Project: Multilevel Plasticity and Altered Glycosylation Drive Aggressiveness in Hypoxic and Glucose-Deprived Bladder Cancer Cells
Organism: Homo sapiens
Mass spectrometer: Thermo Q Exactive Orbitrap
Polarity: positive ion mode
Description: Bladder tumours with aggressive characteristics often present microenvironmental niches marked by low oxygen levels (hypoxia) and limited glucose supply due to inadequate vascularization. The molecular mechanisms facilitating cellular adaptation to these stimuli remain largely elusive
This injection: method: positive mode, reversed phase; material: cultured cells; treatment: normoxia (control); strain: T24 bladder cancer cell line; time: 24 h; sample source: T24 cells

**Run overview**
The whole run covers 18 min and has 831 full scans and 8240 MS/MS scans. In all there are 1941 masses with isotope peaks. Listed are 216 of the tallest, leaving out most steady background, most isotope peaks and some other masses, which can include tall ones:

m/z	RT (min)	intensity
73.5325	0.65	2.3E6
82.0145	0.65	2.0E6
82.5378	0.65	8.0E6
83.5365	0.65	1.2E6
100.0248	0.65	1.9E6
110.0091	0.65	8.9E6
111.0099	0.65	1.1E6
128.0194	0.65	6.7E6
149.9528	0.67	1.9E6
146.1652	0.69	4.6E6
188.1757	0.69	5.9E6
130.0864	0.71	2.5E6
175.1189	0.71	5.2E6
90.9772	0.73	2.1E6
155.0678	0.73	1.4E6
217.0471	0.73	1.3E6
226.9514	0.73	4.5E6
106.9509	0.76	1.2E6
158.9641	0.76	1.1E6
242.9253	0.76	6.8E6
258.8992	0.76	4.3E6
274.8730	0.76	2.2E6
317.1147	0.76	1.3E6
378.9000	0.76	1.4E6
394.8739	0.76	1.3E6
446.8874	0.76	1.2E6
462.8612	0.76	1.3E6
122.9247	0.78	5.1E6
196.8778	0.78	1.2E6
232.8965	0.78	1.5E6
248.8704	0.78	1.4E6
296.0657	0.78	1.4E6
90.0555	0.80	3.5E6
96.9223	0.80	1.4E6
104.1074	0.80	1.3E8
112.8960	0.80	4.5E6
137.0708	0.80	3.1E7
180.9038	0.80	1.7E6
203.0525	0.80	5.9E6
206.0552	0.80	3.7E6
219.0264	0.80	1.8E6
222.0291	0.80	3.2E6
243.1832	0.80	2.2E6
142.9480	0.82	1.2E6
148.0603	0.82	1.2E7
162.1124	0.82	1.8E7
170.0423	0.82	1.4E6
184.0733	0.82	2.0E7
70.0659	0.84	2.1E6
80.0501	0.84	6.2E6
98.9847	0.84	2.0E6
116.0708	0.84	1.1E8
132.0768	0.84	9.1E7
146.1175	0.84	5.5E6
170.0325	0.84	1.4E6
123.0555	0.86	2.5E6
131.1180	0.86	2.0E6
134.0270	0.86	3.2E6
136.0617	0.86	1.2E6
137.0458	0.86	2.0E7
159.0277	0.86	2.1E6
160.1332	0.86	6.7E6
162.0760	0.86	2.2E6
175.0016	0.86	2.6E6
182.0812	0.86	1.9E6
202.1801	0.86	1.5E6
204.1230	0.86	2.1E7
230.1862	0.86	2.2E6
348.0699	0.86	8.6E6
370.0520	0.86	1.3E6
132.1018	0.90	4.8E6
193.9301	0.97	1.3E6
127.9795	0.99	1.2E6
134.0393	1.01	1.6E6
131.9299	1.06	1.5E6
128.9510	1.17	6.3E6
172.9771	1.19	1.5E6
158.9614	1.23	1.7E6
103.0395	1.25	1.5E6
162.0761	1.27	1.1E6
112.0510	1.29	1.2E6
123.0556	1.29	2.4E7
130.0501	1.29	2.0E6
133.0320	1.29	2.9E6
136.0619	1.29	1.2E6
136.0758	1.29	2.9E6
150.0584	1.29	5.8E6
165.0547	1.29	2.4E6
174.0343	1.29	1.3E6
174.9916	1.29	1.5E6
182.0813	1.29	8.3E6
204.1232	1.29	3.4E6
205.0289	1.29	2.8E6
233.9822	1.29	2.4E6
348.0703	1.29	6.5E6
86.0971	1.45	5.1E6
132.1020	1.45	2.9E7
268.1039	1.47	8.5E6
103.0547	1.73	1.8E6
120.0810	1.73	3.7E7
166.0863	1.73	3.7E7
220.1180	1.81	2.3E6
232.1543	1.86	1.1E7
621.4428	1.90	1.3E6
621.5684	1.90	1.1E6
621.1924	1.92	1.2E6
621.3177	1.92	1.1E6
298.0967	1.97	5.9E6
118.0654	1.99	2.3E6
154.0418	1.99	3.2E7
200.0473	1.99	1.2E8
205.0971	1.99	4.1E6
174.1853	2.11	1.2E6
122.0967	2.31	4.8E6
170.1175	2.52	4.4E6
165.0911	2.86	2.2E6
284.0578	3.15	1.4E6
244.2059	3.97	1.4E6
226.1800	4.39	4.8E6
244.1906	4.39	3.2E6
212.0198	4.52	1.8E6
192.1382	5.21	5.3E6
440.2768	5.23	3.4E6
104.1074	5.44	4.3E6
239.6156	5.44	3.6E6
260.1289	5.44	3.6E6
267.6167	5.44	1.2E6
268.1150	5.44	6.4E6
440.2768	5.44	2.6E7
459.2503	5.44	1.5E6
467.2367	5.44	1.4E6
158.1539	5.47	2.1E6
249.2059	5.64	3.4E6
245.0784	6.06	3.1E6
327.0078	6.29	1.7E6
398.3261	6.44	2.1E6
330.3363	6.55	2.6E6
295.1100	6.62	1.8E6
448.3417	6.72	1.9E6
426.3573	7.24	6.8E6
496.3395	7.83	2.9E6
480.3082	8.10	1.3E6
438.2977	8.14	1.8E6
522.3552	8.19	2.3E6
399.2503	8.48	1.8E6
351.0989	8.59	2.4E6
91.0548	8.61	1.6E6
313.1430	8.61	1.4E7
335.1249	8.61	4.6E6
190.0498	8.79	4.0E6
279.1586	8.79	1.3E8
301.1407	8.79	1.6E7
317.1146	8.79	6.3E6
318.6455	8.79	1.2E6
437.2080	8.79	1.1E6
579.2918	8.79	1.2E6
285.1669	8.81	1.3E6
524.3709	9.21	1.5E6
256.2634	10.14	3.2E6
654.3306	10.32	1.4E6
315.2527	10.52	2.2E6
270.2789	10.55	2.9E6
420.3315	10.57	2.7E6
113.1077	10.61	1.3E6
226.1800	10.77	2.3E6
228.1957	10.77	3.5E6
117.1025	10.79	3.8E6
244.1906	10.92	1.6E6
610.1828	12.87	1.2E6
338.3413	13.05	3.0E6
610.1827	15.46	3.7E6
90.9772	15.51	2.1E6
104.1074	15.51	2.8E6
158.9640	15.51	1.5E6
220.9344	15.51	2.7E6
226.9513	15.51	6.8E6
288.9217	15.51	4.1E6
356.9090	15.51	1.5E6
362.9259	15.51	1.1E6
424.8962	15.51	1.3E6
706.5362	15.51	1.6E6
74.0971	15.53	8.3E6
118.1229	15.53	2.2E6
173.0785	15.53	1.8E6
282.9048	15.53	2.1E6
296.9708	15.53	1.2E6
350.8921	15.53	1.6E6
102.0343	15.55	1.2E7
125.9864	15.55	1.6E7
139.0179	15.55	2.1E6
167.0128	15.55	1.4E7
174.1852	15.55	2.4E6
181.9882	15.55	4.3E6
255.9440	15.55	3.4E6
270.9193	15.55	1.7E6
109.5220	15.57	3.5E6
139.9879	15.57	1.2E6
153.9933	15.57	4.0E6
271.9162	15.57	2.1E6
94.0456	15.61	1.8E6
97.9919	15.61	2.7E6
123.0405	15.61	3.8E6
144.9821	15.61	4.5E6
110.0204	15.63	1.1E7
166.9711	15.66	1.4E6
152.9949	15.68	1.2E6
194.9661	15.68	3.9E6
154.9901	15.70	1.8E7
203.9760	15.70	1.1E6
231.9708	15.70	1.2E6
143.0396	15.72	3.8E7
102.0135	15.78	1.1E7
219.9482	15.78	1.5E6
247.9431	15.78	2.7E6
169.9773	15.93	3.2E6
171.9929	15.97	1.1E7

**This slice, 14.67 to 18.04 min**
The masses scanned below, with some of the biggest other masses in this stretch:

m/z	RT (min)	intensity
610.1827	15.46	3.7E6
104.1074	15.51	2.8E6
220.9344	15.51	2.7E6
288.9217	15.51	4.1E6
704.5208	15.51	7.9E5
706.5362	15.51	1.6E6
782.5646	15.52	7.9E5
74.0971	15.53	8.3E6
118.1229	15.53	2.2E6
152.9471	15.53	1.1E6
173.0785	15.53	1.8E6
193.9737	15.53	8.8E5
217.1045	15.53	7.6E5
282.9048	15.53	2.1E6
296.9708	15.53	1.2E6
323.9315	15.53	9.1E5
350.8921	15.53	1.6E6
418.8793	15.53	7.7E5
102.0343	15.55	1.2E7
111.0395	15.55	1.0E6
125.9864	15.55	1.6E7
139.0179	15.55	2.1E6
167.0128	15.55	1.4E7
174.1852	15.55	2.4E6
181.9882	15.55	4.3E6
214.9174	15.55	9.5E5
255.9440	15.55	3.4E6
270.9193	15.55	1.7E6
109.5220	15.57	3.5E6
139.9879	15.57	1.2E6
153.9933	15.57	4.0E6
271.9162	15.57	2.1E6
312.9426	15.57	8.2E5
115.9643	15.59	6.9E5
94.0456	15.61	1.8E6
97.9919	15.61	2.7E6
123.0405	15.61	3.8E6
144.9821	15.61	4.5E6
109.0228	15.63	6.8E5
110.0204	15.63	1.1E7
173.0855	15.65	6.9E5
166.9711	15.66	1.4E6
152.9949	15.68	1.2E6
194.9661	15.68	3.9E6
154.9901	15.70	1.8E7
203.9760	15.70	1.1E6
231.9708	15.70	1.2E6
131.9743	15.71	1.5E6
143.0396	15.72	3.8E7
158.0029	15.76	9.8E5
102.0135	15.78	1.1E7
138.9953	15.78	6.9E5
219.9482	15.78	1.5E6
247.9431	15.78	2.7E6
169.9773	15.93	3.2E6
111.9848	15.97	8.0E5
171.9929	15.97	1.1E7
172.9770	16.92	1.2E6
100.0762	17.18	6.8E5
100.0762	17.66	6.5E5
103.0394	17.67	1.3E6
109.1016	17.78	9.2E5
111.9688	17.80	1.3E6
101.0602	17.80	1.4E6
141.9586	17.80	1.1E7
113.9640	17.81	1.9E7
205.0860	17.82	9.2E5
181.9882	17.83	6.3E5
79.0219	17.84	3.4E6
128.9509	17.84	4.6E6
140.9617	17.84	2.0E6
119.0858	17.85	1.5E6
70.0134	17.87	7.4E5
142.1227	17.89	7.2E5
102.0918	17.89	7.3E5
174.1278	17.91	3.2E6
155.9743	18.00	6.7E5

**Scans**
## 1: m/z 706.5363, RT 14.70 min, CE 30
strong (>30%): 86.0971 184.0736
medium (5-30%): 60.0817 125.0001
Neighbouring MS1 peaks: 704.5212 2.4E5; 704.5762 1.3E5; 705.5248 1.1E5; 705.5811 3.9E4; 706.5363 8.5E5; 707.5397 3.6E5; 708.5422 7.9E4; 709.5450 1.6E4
Level 3: PC 30:0 | C38H76NO8P | [M+H]+.
Peaks:
- 184.0736 = C5H15NO4P+
- 125.0001 = C2H6O4P+
- 86.0971 = C5H12N+
- 60.0817 = C3H10N+

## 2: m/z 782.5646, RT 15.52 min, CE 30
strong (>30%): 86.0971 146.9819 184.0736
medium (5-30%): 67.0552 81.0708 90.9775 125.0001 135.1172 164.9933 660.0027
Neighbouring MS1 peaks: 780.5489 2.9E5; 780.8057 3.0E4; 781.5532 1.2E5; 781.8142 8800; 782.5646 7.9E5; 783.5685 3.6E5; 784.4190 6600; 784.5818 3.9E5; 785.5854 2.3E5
The ion is C42H82NNaO8P+.
Peaks:
- 164.9933 = C2H7NaO5P+
- 146.9819 = C2H5NaO4P+
- 135.1172 = C10H15+
- 86.0971 = C5H12N+
- 81.0708 = C6H9+
- 67.0552 = C5H7+

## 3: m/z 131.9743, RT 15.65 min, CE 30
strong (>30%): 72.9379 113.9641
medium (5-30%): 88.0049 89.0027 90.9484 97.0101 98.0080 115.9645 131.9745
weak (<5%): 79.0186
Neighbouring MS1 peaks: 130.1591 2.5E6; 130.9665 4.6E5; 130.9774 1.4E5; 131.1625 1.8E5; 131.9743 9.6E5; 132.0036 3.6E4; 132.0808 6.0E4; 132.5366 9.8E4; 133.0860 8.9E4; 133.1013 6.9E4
Probably not a sample metabolite as such: iron adduct ion, FeC2H6NO2+.

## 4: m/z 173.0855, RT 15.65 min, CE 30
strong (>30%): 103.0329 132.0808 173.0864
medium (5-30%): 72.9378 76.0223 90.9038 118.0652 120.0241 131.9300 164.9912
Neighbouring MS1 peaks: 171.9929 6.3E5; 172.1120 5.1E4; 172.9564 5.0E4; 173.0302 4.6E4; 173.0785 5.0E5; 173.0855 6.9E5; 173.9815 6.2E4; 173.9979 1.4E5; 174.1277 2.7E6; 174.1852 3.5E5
Best ion formula, uncertain: C6H13N4S+. This scan alone may not settle the call. The spectrum may be mixed.

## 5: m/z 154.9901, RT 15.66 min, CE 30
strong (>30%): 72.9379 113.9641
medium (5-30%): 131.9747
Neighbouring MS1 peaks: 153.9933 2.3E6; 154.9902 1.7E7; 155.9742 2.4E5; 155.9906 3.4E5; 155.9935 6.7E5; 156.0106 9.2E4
Likely inorganic or metal-containing ion.

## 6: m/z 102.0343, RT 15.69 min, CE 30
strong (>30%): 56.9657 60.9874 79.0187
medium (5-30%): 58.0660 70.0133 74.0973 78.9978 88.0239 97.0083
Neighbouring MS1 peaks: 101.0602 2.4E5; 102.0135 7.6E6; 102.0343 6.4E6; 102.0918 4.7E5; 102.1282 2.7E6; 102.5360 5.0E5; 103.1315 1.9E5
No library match. No formula scored well. The spectrum may be mixed.

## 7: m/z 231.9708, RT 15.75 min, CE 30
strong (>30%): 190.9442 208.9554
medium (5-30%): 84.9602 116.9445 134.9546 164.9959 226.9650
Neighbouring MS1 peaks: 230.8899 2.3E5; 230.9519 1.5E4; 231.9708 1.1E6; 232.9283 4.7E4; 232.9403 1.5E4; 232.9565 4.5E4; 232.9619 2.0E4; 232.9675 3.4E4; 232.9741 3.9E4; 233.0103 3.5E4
Likely inorganic or metal-containing ion.

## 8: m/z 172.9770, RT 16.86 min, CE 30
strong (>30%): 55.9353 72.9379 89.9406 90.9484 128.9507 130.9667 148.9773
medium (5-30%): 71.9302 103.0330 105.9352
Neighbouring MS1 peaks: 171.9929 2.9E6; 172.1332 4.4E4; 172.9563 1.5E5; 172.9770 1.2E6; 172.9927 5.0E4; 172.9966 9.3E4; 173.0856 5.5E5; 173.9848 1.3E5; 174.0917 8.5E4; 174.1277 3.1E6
Likely inorganic or metal-containing ion.

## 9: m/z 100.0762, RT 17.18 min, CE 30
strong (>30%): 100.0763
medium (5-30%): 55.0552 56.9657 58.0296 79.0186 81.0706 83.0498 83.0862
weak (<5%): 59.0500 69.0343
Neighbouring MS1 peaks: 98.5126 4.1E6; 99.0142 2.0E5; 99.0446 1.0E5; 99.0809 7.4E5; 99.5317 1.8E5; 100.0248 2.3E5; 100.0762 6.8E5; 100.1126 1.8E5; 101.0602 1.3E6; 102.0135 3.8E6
Best ion formula, uncertain: C5H10NO+. The spectrum may be mixed.

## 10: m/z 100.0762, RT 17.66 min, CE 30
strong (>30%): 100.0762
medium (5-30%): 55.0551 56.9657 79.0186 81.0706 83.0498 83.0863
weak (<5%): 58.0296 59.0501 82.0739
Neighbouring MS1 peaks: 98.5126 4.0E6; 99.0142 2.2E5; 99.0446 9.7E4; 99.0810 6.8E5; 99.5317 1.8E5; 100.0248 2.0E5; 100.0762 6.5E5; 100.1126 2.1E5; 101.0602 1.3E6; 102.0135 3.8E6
Best ion formula, uncertain: C5H10NO+. The spectrum may be mixed.

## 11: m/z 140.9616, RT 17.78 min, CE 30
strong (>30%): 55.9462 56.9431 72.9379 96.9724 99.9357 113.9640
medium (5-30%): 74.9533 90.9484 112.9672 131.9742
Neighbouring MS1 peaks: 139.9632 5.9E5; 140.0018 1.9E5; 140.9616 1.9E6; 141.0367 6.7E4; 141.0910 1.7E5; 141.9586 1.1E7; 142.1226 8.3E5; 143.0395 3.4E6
Likely inorganic or metal-containing ion.

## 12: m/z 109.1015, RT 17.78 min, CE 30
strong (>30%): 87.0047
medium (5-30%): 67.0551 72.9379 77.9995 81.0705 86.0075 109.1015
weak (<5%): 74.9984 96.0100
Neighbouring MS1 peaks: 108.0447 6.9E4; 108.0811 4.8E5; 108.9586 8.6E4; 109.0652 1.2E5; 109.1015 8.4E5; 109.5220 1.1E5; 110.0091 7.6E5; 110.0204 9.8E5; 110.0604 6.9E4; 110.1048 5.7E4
Best ion formula, uncertain: C8H13+. This spectrum alone may not be enough to confirm it. Some main peaks are unassigned, so the spectrum may be mixed.

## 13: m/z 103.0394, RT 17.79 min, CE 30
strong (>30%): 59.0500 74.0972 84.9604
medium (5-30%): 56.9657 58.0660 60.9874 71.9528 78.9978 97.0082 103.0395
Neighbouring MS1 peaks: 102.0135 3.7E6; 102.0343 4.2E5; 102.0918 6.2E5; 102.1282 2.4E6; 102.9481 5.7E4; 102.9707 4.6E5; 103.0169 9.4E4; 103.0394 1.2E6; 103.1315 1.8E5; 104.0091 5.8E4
Best ion formula, uncertain: C4H7O3+. This spectrum alone may not be enough to confirm it.

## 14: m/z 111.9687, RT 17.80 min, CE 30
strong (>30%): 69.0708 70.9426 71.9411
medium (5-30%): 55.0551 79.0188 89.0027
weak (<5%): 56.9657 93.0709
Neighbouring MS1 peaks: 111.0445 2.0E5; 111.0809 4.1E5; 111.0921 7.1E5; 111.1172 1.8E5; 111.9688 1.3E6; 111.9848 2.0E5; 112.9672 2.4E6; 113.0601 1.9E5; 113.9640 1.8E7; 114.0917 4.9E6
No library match. No formula scored well.

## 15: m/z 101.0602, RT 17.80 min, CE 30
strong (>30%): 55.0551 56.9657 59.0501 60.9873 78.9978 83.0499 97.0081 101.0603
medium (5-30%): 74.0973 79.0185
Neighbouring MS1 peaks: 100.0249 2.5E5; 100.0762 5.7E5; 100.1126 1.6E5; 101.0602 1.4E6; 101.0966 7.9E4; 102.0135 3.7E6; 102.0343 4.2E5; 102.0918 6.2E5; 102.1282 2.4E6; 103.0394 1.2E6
C5H9O2+; most likely C5H8O2 as [M+H]+. No structure assigned.

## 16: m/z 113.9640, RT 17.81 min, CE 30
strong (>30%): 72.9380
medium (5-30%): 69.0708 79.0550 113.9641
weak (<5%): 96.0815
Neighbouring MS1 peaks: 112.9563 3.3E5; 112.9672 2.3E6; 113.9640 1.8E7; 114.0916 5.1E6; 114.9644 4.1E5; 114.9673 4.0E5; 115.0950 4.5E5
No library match. No formula scored well.

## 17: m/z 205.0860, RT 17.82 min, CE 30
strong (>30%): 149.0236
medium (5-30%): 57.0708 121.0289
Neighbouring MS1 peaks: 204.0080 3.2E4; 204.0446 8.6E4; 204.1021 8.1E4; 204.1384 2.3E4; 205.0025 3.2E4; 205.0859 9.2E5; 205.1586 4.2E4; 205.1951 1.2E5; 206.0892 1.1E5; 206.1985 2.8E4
[M+H-H2O]+ of C12H14O4; probably Monobutyl phthalate, CCCCOC(=O)c1ccccc1C(=O)O or a near isomer.
Peaks:
- 149.0236 = C8H5O3+ (C4H8 lost)
- 121.0289 = C7H5O2+ (C5H8O lost)
- 57.0708 = C4H9+ (C8H4O3 lost)
Chance of each structure for C12H14O4 [M+H-H2O]+:
- Monobutyl phthalate, CCCCOC(=O)c1ccccc1C(=O)O, p=0.41
- other, p=0.59

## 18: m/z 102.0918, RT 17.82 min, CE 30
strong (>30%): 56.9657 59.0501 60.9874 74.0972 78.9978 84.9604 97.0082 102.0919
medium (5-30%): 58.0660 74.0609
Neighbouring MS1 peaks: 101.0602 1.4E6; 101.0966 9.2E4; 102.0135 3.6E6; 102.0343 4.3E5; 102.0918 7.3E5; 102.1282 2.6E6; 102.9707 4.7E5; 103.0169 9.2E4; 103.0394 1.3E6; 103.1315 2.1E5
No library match. No formula scored well. Neutral losses: CO to 74.0972. By mass alone: 74.0972 C4H12N+, 74.0609 C3H8NO+, 59.0501 C3H7O+, 58.0660 C3H8N+. The spectrum may be mixed.

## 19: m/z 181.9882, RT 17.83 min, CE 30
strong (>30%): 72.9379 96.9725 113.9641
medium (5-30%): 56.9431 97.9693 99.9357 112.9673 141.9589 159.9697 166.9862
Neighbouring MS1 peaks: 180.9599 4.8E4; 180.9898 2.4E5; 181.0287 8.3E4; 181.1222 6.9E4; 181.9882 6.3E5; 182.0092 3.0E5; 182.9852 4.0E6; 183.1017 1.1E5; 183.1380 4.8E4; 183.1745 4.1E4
Likely inorganic or metal-containing ion.

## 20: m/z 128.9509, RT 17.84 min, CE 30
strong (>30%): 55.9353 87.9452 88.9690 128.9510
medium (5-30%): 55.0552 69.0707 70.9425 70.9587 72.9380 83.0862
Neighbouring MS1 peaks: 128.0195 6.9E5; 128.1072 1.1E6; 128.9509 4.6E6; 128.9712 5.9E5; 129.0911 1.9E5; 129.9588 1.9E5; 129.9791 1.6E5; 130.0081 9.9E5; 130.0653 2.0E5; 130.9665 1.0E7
Probably not a sample metabolite as such: iron adduct ion, FeC2H3NO2+.

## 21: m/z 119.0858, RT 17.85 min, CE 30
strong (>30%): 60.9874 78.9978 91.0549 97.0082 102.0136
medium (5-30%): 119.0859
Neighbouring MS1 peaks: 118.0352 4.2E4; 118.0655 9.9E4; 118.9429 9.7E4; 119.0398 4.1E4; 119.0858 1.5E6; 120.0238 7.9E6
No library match. No formula scored well. Neutral losses: C2H4 to 91.0549. By mass alone: 91.0549 C7H7+. Often a marker: 91.0549 (benzyl or tropylium); isomers are possible.

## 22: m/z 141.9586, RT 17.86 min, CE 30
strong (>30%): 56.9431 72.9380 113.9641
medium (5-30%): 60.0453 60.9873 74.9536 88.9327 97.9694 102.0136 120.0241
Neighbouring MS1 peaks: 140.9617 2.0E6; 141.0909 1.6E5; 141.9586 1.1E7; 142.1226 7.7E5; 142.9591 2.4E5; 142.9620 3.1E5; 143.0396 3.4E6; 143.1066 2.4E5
Likely inorganic or metal-containing ion.

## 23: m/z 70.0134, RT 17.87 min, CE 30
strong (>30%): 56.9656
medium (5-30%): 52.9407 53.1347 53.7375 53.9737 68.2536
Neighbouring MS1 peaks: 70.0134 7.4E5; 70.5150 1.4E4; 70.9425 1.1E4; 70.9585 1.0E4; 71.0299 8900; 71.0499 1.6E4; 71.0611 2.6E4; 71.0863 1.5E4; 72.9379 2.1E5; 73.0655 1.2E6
Likely inorganic or metal-containing ion.

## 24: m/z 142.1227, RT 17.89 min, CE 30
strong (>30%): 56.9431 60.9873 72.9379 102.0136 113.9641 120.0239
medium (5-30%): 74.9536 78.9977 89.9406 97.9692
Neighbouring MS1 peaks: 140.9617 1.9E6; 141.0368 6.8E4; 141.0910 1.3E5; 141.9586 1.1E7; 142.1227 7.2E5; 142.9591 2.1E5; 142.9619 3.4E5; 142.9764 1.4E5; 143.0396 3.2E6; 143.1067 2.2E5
Best ion formula, uncertain: C8H16NO+. This spectrum alone may not be enough to confirm it. Some main peaks are unassigned, so the spectrum may be mixed. The spectrum may be mixed.

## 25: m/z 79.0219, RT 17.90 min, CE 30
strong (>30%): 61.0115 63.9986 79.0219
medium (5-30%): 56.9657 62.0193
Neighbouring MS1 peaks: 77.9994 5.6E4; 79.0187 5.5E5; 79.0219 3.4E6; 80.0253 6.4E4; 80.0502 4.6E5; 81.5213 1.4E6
Best ion formula, uncertain: C2H7OS+.
Peaks:
- 79.0219 = C2H7OS+ precursor
- 61.0115 = C2H5S+ (H2O lost)
Chance of each structure for C2H6OS [M+H]+:
- Dimethyl sulfoxide, C[S+](C)[O-], p=0.41
- 2-Mercaptoethanol, OCCS, p=0.04
- other, p=0.55

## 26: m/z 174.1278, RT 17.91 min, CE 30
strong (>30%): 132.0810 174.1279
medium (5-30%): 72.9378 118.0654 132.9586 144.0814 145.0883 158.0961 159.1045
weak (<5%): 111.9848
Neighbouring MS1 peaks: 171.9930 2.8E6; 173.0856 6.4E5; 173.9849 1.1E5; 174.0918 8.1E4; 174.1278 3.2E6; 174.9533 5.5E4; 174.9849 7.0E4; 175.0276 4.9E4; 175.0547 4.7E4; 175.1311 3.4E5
Likely 2,2,4-Trimethyl-1,2-dihydroquinoline, CC1=CC(C)(C)Nc2ccccc21 (C12H15N, [M+H]+).
Peaks:
- 174.1279 = C12H16N+ precursor
- 159.1045 = C11H13N+•
- 158.0961 = C11H12N+ (CH4 lost)
- 145.0883 = C10H11N+•
- 144.0814 = C10H10N+ (C2H6 lost)
- 132.0810 = C9H10N+ (C3H6 lost)
- 118.0654 = C8H8N+ (C4H8 lost)
Chance of each structure for C12H15N [M+H]+:
- 2,2,4-Trimethyl-1,2-dihydroquinoline, CC1=CC(C)(C)Nc2ccccc21, p=0.85
- other, p=0.15

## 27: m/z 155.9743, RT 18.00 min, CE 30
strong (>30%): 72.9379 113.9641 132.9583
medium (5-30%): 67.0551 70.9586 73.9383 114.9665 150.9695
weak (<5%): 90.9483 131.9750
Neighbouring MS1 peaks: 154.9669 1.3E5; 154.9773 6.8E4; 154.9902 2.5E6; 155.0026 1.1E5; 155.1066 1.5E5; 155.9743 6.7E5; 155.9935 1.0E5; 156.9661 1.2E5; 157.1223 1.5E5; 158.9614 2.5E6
Likely inorganic or metal-containing ion.

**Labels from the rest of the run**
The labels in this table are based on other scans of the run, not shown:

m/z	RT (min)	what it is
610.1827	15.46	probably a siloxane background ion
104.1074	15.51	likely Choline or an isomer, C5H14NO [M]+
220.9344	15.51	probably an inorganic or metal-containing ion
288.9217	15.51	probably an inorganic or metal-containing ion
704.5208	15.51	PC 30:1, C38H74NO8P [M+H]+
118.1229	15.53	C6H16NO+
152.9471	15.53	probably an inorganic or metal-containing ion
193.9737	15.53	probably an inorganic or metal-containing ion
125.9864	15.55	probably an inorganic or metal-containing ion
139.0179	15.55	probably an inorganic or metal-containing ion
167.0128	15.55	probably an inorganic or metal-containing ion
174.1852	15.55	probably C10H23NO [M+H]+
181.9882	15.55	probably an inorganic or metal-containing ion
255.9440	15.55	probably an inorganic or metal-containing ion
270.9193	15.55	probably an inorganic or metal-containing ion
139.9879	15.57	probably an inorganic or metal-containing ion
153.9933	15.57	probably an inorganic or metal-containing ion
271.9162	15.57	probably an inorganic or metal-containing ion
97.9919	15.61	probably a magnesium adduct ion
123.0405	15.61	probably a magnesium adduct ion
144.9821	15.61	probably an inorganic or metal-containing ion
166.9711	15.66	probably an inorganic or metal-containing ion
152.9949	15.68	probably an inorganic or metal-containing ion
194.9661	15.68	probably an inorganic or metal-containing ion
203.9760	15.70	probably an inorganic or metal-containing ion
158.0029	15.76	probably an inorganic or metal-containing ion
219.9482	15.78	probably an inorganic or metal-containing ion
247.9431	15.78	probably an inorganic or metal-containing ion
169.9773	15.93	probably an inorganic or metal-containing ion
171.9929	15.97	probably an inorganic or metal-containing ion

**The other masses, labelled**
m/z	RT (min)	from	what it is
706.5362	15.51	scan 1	PC 30:0, C38H76NO8P [M+H]+
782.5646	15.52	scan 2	C42H82NNaO8P+
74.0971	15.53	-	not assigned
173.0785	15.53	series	likely a PEG-type polymer or detergent, one of a series 44.026 Da apart in neutral mass
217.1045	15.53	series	likely a PEG-type polymer or detergent, one of a series 44.026 Da apart in neutral mass
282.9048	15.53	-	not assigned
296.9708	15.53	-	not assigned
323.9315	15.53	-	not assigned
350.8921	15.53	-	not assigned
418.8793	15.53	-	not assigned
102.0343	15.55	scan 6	not assigned
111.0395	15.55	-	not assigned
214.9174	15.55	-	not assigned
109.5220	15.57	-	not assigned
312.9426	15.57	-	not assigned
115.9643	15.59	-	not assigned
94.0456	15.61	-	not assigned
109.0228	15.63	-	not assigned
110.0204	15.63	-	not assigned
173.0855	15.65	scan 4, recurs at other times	tentatively C6H13N4S+ (the spectrum may be mixed) (perhaps background, or a peak's tail)
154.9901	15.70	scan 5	probably an inorganic or metal-containing ion
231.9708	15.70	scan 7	probably an inorganic or metal-containing ion
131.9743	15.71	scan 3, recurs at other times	probably an iron adduct ion (perhaps background, or a peak's tail)
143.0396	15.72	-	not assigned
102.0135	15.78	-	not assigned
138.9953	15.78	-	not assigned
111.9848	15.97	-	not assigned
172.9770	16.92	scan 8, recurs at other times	probably an inorganic or metal-containing ion (perhaps background, or a peak's tail)
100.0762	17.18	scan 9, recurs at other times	tentatively C5H10NO+ (the spectrum may be mixed) (perhaps background, or a peak's tail)
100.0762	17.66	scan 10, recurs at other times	tentatively C5H10NO+ (the spectrum may be mixed) (perhaps background, or a peak's tail)
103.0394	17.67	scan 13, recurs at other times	tentatively C4H7O3+ (perhaps background, or a peak's tail)
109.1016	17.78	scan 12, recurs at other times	tentatively C8H13+ (the spectrum may be mixed) (perhaps background, or a peak's tail)
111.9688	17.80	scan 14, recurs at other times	not assigned (perhaps background, or a peak's tail)
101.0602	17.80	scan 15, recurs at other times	probably C5H8O2 [M+H]+ (perhaps background, or a peak's tail)
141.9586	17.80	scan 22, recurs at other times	probably an inorganic or metal-containing ion (perhaps background, or a peak's tail)
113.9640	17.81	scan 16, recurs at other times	not assigned (perhaps background, or a peak's tail)
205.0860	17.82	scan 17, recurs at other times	likely Monobutyl phthalate or an isomer, C12H14O4 [M+H-H2O]+, usually a lab contaminant (perhaps background, or a peak's tail)
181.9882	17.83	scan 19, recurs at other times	probably an inorganic or metal-containing ion (perhaps background, or a peak's tail)
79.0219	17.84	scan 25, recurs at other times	tentatively C2H7OS+ (perhaps background, or a peak's tail)
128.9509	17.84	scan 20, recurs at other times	probably an iron adduct ion (perhaps background, or a peak's tail)
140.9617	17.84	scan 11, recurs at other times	probably an inorganic or metal-containing ion (perhaps background, or a peak's tail)
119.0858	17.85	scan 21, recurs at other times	not assigned (perhaps background, or a peak's tail)
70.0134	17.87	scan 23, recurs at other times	probably an inorganic or metal-containing ion (perhaps background, or a peak's tail)
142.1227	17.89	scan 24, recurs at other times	tentatively C8H16NO+ (the spectrum may be mixed) (perhaps background, or a peak's tail)
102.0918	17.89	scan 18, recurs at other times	not assigned (perhaps background, or a peak's tail)
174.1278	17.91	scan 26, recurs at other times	likely 2,2,4-Trimethyl-1,2-dihydroquinoline, C12H15N [M+H]+, usually a lab contaminant (perhaps background, or a peak's tail)
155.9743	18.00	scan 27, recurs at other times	probably an inorganic or metal-containing ion (perhaps background, or a peak's tail)